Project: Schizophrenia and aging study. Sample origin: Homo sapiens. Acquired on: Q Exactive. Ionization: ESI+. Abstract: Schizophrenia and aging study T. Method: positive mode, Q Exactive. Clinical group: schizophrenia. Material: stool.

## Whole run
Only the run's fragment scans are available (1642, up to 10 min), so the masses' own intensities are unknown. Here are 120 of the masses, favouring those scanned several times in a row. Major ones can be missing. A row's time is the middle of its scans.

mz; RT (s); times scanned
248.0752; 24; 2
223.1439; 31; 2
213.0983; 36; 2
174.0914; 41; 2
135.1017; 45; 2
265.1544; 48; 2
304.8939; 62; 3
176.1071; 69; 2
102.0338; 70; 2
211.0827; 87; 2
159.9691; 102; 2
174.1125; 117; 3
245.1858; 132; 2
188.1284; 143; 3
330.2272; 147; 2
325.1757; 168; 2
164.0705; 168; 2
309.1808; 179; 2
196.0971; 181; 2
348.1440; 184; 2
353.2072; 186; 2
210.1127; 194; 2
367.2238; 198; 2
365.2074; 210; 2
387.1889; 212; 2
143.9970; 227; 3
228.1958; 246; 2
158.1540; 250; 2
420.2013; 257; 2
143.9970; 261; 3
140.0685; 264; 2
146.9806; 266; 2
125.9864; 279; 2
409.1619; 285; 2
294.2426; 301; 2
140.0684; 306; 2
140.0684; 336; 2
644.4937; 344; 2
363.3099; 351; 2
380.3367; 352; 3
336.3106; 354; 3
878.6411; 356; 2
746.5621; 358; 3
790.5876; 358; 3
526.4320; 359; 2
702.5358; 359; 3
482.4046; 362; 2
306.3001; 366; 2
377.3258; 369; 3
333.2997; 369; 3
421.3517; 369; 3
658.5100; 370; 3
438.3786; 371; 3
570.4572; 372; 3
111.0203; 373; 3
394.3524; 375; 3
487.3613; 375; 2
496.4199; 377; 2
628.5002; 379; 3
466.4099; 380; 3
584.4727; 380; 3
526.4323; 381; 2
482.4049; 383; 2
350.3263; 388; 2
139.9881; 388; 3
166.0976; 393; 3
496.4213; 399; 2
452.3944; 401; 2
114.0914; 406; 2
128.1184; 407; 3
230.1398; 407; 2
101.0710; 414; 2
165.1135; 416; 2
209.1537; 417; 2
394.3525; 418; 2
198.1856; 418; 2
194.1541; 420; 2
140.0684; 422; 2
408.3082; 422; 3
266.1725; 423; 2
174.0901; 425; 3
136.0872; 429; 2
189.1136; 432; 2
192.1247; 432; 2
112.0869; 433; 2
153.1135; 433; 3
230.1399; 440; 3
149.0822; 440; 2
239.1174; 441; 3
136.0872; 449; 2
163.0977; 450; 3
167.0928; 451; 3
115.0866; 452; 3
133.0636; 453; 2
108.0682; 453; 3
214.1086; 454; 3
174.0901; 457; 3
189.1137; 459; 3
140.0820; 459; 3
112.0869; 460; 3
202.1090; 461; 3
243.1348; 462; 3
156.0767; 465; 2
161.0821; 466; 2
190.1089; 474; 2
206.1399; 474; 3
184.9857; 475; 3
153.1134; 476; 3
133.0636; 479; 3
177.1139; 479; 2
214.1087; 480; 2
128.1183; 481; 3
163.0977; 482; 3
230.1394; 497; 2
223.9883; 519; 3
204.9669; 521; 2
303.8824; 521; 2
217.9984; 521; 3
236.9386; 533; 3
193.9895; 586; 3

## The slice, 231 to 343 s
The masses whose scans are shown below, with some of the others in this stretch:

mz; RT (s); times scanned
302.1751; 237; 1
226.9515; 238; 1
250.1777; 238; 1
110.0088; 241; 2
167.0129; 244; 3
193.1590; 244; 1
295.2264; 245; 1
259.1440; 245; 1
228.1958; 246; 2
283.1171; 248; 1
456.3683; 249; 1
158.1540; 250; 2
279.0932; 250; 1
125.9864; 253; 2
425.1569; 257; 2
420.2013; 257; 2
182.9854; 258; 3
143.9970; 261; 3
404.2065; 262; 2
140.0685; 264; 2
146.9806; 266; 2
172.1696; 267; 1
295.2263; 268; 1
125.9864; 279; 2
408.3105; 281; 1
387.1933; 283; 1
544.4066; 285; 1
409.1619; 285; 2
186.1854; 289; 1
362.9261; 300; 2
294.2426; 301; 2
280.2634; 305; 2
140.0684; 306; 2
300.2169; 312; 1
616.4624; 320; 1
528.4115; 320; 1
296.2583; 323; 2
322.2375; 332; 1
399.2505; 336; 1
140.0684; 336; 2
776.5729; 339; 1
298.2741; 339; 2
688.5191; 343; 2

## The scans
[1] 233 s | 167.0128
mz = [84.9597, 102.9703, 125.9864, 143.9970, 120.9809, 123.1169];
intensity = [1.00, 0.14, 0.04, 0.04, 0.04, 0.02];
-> Likely inorganic or metal-containing ion.

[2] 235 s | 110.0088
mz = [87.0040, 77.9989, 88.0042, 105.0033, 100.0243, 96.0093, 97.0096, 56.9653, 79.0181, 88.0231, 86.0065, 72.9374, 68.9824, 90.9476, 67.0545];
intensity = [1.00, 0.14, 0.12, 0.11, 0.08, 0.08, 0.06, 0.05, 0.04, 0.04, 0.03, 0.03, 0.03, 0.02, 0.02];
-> Probably not a sample metabolite as such: magnesium adduct ion, MgC3H4NO2+.

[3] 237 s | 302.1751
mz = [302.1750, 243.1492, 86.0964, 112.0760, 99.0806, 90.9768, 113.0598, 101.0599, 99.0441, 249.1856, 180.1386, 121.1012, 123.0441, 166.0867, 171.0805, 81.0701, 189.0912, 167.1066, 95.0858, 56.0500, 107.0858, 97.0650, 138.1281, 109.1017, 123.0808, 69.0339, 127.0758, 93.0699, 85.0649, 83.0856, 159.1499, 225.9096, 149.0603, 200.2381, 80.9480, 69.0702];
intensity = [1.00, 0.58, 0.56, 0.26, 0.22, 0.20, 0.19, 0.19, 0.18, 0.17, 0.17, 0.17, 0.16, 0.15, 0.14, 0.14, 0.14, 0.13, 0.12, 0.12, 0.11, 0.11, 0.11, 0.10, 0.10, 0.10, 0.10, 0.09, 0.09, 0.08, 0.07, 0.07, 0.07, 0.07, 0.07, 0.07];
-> C18H24NO3+; most likely C18H23NO3 as [M+H]+. No structure assigned.
Peak assignments:
302.1750 C18H24NO3+ (precursor)
189.0912 C12H13O2+
180.1386 C11H18NO+
171.0805 C12H11O+
167.1066 C10H15O2+
166.0867 C9H12NO2+
149.0603 C9H9O2+
138.1281 C9H16N+
127.0758 C7H11O2+
123.0808 C8H11O+
123.0441 C7H7O2+
121.1012 C9H13+
113.0598 C6H9O2+
112.0760 C6H10NO+
109.1017 C8H13+
107.0858 C8H11+
101.0599 C5H9O2+
99.0806 C6H11O+
99.0441 C5H7O2+
97.0650 C6H9O+
95.0858 C7H11+
93.0699 C7H9+
86.0964 C5H12N+
85.0649 C5H9O+
83.0856 C6H11+
81.0701 C6H9+
69.0702 C5H9+
69.0339 C4H5O+
56.0500 C3H6N+
Chance of each structure for C18H23NO3 [M+H]+:
O=C(C=CC=CCCc1ccc(O)c(O)c1)N1CCCCC1 (in silico) 0.19
not listed 0.81

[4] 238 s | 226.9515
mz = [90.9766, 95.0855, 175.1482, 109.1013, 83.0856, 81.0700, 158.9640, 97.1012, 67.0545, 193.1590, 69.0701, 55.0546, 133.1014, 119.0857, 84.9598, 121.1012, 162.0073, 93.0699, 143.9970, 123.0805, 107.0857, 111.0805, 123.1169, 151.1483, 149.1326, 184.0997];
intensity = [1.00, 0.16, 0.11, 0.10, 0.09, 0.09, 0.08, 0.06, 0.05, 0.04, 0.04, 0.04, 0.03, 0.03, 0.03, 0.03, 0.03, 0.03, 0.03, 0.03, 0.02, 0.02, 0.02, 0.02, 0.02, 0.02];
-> Likely salt cluster ion.

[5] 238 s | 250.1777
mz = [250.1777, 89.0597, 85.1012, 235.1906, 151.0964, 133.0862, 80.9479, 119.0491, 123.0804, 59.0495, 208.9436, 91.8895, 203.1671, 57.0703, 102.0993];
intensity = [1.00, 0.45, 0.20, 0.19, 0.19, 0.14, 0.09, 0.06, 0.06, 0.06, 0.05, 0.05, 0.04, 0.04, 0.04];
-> [M+Na]+ of C13H25NO2; a weak lead is 13-aminotridec-8-enoic acid, NCCCCC=CCCCCCCC(=O)O or something close to it. Likely class: Fatty Acyls. Another ion of the same compound would help confirm this.
Peak assignments:
250.1777 C13H25NNaO2+ (precursor)
123.0804 C8H11O+
85.1012 C6H13+
59.0495 C3H7O+
57.0703 C4H9+

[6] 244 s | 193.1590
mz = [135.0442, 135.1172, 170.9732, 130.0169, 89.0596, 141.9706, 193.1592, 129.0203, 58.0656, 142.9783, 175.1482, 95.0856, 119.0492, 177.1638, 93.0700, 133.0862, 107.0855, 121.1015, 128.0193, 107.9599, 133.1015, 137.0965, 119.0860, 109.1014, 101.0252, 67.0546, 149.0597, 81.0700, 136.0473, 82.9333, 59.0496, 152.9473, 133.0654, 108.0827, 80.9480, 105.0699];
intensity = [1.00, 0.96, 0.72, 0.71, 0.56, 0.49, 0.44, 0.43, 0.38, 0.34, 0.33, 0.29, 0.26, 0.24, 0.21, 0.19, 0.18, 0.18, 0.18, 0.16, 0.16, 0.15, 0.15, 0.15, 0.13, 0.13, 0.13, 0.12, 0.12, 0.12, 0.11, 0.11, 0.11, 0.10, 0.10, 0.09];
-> Ion formula probably C13H21O+. May be an in-source fragment. Some main peaks are unassigned, so the spectrum may be mixed.

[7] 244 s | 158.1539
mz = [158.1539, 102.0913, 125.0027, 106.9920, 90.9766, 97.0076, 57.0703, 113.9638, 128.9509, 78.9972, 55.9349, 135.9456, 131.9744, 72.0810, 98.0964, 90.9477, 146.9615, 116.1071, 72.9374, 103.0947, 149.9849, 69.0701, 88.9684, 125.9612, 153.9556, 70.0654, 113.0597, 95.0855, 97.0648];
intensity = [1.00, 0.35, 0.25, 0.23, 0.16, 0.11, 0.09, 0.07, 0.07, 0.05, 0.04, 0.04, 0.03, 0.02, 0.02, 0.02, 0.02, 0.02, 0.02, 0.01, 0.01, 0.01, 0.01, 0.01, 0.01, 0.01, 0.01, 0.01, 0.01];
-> The ion is C9H20NO+.

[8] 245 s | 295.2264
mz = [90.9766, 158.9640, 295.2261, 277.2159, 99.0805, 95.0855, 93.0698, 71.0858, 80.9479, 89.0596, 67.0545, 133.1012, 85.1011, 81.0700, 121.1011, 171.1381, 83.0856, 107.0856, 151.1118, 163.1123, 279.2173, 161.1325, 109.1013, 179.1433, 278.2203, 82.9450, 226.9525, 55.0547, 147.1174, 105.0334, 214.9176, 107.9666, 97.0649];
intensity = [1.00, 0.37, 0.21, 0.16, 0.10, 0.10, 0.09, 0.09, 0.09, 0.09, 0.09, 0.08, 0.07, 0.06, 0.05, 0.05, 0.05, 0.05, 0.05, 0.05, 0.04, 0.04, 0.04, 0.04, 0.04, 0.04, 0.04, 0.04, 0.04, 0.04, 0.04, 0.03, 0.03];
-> C18H31O3+; most likely C18H30O3 as [M+H]+. No structure assigned. Some main peaks are unassigned, so the spectrum may be mixed.

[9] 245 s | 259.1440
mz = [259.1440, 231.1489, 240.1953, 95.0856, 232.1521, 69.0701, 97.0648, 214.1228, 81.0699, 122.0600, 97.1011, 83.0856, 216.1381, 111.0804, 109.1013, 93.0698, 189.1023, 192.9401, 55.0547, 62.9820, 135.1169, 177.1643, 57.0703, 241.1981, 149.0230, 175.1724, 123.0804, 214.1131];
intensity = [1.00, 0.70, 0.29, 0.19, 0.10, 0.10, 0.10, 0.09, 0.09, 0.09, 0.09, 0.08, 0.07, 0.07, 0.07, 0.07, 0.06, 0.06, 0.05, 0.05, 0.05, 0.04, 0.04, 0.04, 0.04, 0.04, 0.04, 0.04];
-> Ion formula probably C15H19N2O2+.
Peak assignments:
259.1440 C15H19N2O2+ (precursor)
231.1489 C14H19N2O+
216.1381 C14H18NO+
214.1228 C14H16NO+
189.1023 C11H13N2O+
135.1169 C10H15+
123.0804 C8H11O+
122.0600 C7H8NO+
111.0804 C7H11O+
109.1013 C8H13+
97.1011 C7H13+
97.0648 C6H9O+
95.0856 C7H11+
93.0698 C7H9+
83.0856 C6H11+
81.0699 C6H9+
69.0701 C5H9+
57.0703 C4H9+
55.0547 C4H7+

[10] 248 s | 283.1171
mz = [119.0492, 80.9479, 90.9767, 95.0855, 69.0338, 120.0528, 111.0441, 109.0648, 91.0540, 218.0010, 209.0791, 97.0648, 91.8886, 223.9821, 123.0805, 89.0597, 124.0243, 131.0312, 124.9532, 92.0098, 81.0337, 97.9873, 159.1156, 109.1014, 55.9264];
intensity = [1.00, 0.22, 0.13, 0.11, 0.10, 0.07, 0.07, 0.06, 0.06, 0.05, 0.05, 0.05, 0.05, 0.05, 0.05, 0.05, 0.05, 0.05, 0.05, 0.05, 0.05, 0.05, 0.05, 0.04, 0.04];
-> C14H19O6+; most likely C14H18O6 as [M+H]+. No structure assigned.
Peak assignments:
123.0805 C8H11O+
119.0492 C8H7O+
111.0441 C6H7O2+
109.1014 C8H13+
109.0648 C7H9O+
97.0648 C6H9O+
95.0855 C7H11+
91.0540 C7H7+
89.0597 C4H9O2+
81.0337 C5H5O+
69.0338 C4H5O+

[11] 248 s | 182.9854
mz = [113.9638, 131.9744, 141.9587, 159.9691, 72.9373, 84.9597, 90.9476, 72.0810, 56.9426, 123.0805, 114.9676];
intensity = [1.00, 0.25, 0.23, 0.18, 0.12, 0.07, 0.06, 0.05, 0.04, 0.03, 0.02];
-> Likely inorganic or metal-containing ion.

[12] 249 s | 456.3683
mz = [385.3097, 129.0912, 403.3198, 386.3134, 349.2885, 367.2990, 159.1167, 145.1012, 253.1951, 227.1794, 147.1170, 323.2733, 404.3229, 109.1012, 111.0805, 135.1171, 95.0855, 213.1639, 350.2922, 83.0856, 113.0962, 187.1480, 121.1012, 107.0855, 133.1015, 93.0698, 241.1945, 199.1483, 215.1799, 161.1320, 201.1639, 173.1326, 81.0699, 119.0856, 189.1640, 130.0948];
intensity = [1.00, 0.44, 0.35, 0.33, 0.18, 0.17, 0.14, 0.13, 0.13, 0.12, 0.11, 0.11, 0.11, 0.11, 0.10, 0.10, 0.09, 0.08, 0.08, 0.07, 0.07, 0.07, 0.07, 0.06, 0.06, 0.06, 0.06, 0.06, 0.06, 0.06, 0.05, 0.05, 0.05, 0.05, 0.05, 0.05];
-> [M+NH4]+ of C26H46O5; a weak lead is CC(O)C(O)CCC(C)C1CCC2C3C(O)CC4CC(O)CCC4(C)C3CC(O)C12C or something close to it. Likely class: Steroids and steroid derivatives.
Peak assignments:
403.3198 C26H43O3+
385.3097 C26H41O2+
367.2990 C26H39O+
323.2733 C24H35+
241.1945 C18H25+
227.1794 C17H23+
215.1799 C16H23+
213.1639 C16H21+
201.1639 C15H21+
199.1483 C15H19+
189.1640 C14H21+
187.1480 C14H19+
173.1326 C13H17+
161.1320 C12H17+
159.1167 C12H15+
147.1170 C11H15+
145.1012 C11H13+
135.1171 C10H15+
133.1015 C10H13+
129.0912 C7H13O2+
121.1012 C9H13+
119.0856 C9H11+
113.0962 C7H13O+
111.0805 C7H11O+
109.1012 C8H13+
107.0855 C8H11+
95.0855 C7H11+
93.0698 C7H9+
83.0856 C6H11+
81.0699 C6H9+
Chance of each structure for C26H46O5 [M+NH4]+:
CC(O)C(O)CCC(C)C1CCC2C3C(O)CC4CC(O)CCC4(C)C3CC(O)C12C 0.22
CC(CCC(O)CCO)C1CCC2C3C(O)CC4CC(O)CCC4(C)C3CC(O)C12C 0.13
not listed 0.65

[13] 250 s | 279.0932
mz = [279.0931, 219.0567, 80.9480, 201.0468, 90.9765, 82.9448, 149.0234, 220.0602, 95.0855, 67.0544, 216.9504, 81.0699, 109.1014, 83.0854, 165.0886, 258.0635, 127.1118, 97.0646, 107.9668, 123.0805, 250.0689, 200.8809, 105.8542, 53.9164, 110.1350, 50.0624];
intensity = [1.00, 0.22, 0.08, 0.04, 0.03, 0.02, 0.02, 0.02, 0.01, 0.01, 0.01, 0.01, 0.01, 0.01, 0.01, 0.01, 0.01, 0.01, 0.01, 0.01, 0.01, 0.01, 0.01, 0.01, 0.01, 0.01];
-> Ion formula probably C18H16OP+.

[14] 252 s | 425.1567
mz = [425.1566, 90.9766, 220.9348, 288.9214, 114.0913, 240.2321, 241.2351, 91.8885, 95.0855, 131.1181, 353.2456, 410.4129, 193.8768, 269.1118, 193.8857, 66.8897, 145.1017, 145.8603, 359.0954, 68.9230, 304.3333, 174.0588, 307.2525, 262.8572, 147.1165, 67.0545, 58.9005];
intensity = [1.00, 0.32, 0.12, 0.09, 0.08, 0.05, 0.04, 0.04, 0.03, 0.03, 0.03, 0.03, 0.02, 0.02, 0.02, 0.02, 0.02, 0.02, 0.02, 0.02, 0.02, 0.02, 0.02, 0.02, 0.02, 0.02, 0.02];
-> Ion formula probably C22H26NaO7+. A better scan would help confirm this.

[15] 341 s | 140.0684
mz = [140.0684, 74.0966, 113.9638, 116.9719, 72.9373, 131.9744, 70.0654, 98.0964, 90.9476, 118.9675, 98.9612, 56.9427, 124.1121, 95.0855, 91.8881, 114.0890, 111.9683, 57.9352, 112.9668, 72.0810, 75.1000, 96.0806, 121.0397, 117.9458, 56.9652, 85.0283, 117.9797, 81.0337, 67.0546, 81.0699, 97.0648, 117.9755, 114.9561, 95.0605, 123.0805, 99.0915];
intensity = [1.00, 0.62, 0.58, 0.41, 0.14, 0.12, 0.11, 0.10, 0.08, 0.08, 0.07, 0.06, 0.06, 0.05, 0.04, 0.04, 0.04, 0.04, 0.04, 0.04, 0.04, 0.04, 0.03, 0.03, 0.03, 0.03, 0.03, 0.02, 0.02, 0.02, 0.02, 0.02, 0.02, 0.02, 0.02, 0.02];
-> Fragments with one fitting formula: 72.0810 C4H10N+, 70.0654 C4H8N+. No formula scored well. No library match.

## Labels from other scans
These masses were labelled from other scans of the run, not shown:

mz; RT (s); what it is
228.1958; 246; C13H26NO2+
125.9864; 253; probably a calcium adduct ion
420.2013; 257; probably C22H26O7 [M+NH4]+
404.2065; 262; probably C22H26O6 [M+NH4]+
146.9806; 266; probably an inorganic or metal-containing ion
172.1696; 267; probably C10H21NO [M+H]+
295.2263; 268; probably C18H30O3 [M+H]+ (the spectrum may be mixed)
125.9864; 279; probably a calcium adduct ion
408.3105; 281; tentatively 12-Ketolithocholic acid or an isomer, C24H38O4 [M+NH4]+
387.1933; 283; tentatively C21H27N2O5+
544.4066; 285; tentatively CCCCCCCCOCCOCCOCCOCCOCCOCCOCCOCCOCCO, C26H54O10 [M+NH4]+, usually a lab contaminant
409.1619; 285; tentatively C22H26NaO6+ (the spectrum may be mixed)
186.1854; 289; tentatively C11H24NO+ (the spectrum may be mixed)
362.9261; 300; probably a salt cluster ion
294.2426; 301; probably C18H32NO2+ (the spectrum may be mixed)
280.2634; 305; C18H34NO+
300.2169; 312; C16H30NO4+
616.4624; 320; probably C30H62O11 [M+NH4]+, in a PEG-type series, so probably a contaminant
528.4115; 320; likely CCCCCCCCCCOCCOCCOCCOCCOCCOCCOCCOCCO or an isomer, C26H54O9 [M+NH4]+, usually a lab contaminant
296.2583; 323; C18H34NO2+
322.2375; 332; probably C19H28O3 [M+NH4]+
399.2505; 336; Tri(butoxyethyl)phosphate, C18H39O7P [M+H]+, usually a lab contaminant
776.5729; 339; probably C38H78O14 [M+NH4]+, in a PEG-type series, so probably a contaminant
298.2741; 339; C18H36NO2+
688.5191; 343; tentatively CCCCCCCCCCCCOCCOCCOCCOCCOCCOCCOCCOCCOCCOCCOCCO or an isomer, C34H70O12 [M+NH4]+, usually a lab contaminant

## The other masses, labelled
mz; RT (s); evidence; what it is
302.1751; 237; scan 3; probably C18H23NO3 [M+H]+
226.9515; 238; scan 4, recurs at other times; probably a salt cluster ion (perhaps background, or a peak's tail)
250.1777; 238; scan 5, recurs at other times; tentatively 13-aminotridec-8-enoic acid or an isomer, C13H25NO2 [M+Na]+ (perhaps background, or a peak's tail)
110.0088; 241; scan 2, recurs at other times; probably a magnesium adduct ion (perhaps background, or a peak's tail)
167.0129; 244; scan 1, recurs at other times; probably an inorganic or metal-containing ion (perhaps background, or a peak's tail)
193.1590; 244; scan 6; tentatively C13H21O+ (the spectrum may be mixed)
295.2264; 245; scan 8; probably C18H30O3 [M+H]+ (the spectrum may be mixed)
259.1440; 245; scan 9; tentatively C15H19N2O2+
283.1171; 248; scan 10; probably C14H18O6 [M+H]+
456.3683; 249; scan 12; tentatively CC(O)C(O)CCC(C)C1CCC2C3C(O)CC4CC(O)CCC4(C)C3CC(O)C12C or an isomer, C26H46O5 [M+NH4]+
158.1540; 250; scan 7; probably C9H20NO+
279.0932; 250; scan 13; tentatively C18H16OP+
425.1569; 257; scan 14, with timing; probably [M+Na]+ of the molecule that gives 420.2013 (C22H26O7)
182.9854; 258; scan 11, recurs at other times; probably an inorganic or metal-containing ion (perhaps background, or a peak's tail)
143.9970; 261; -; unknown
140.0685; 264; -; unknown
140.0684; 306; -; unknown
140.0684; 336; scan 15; unknown

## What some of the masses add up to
- At 257 s, 2 masses probably come from one molecule, C22H26O7: 420.2013 [M+NH4]+ and 425.1569 [M+Na]+.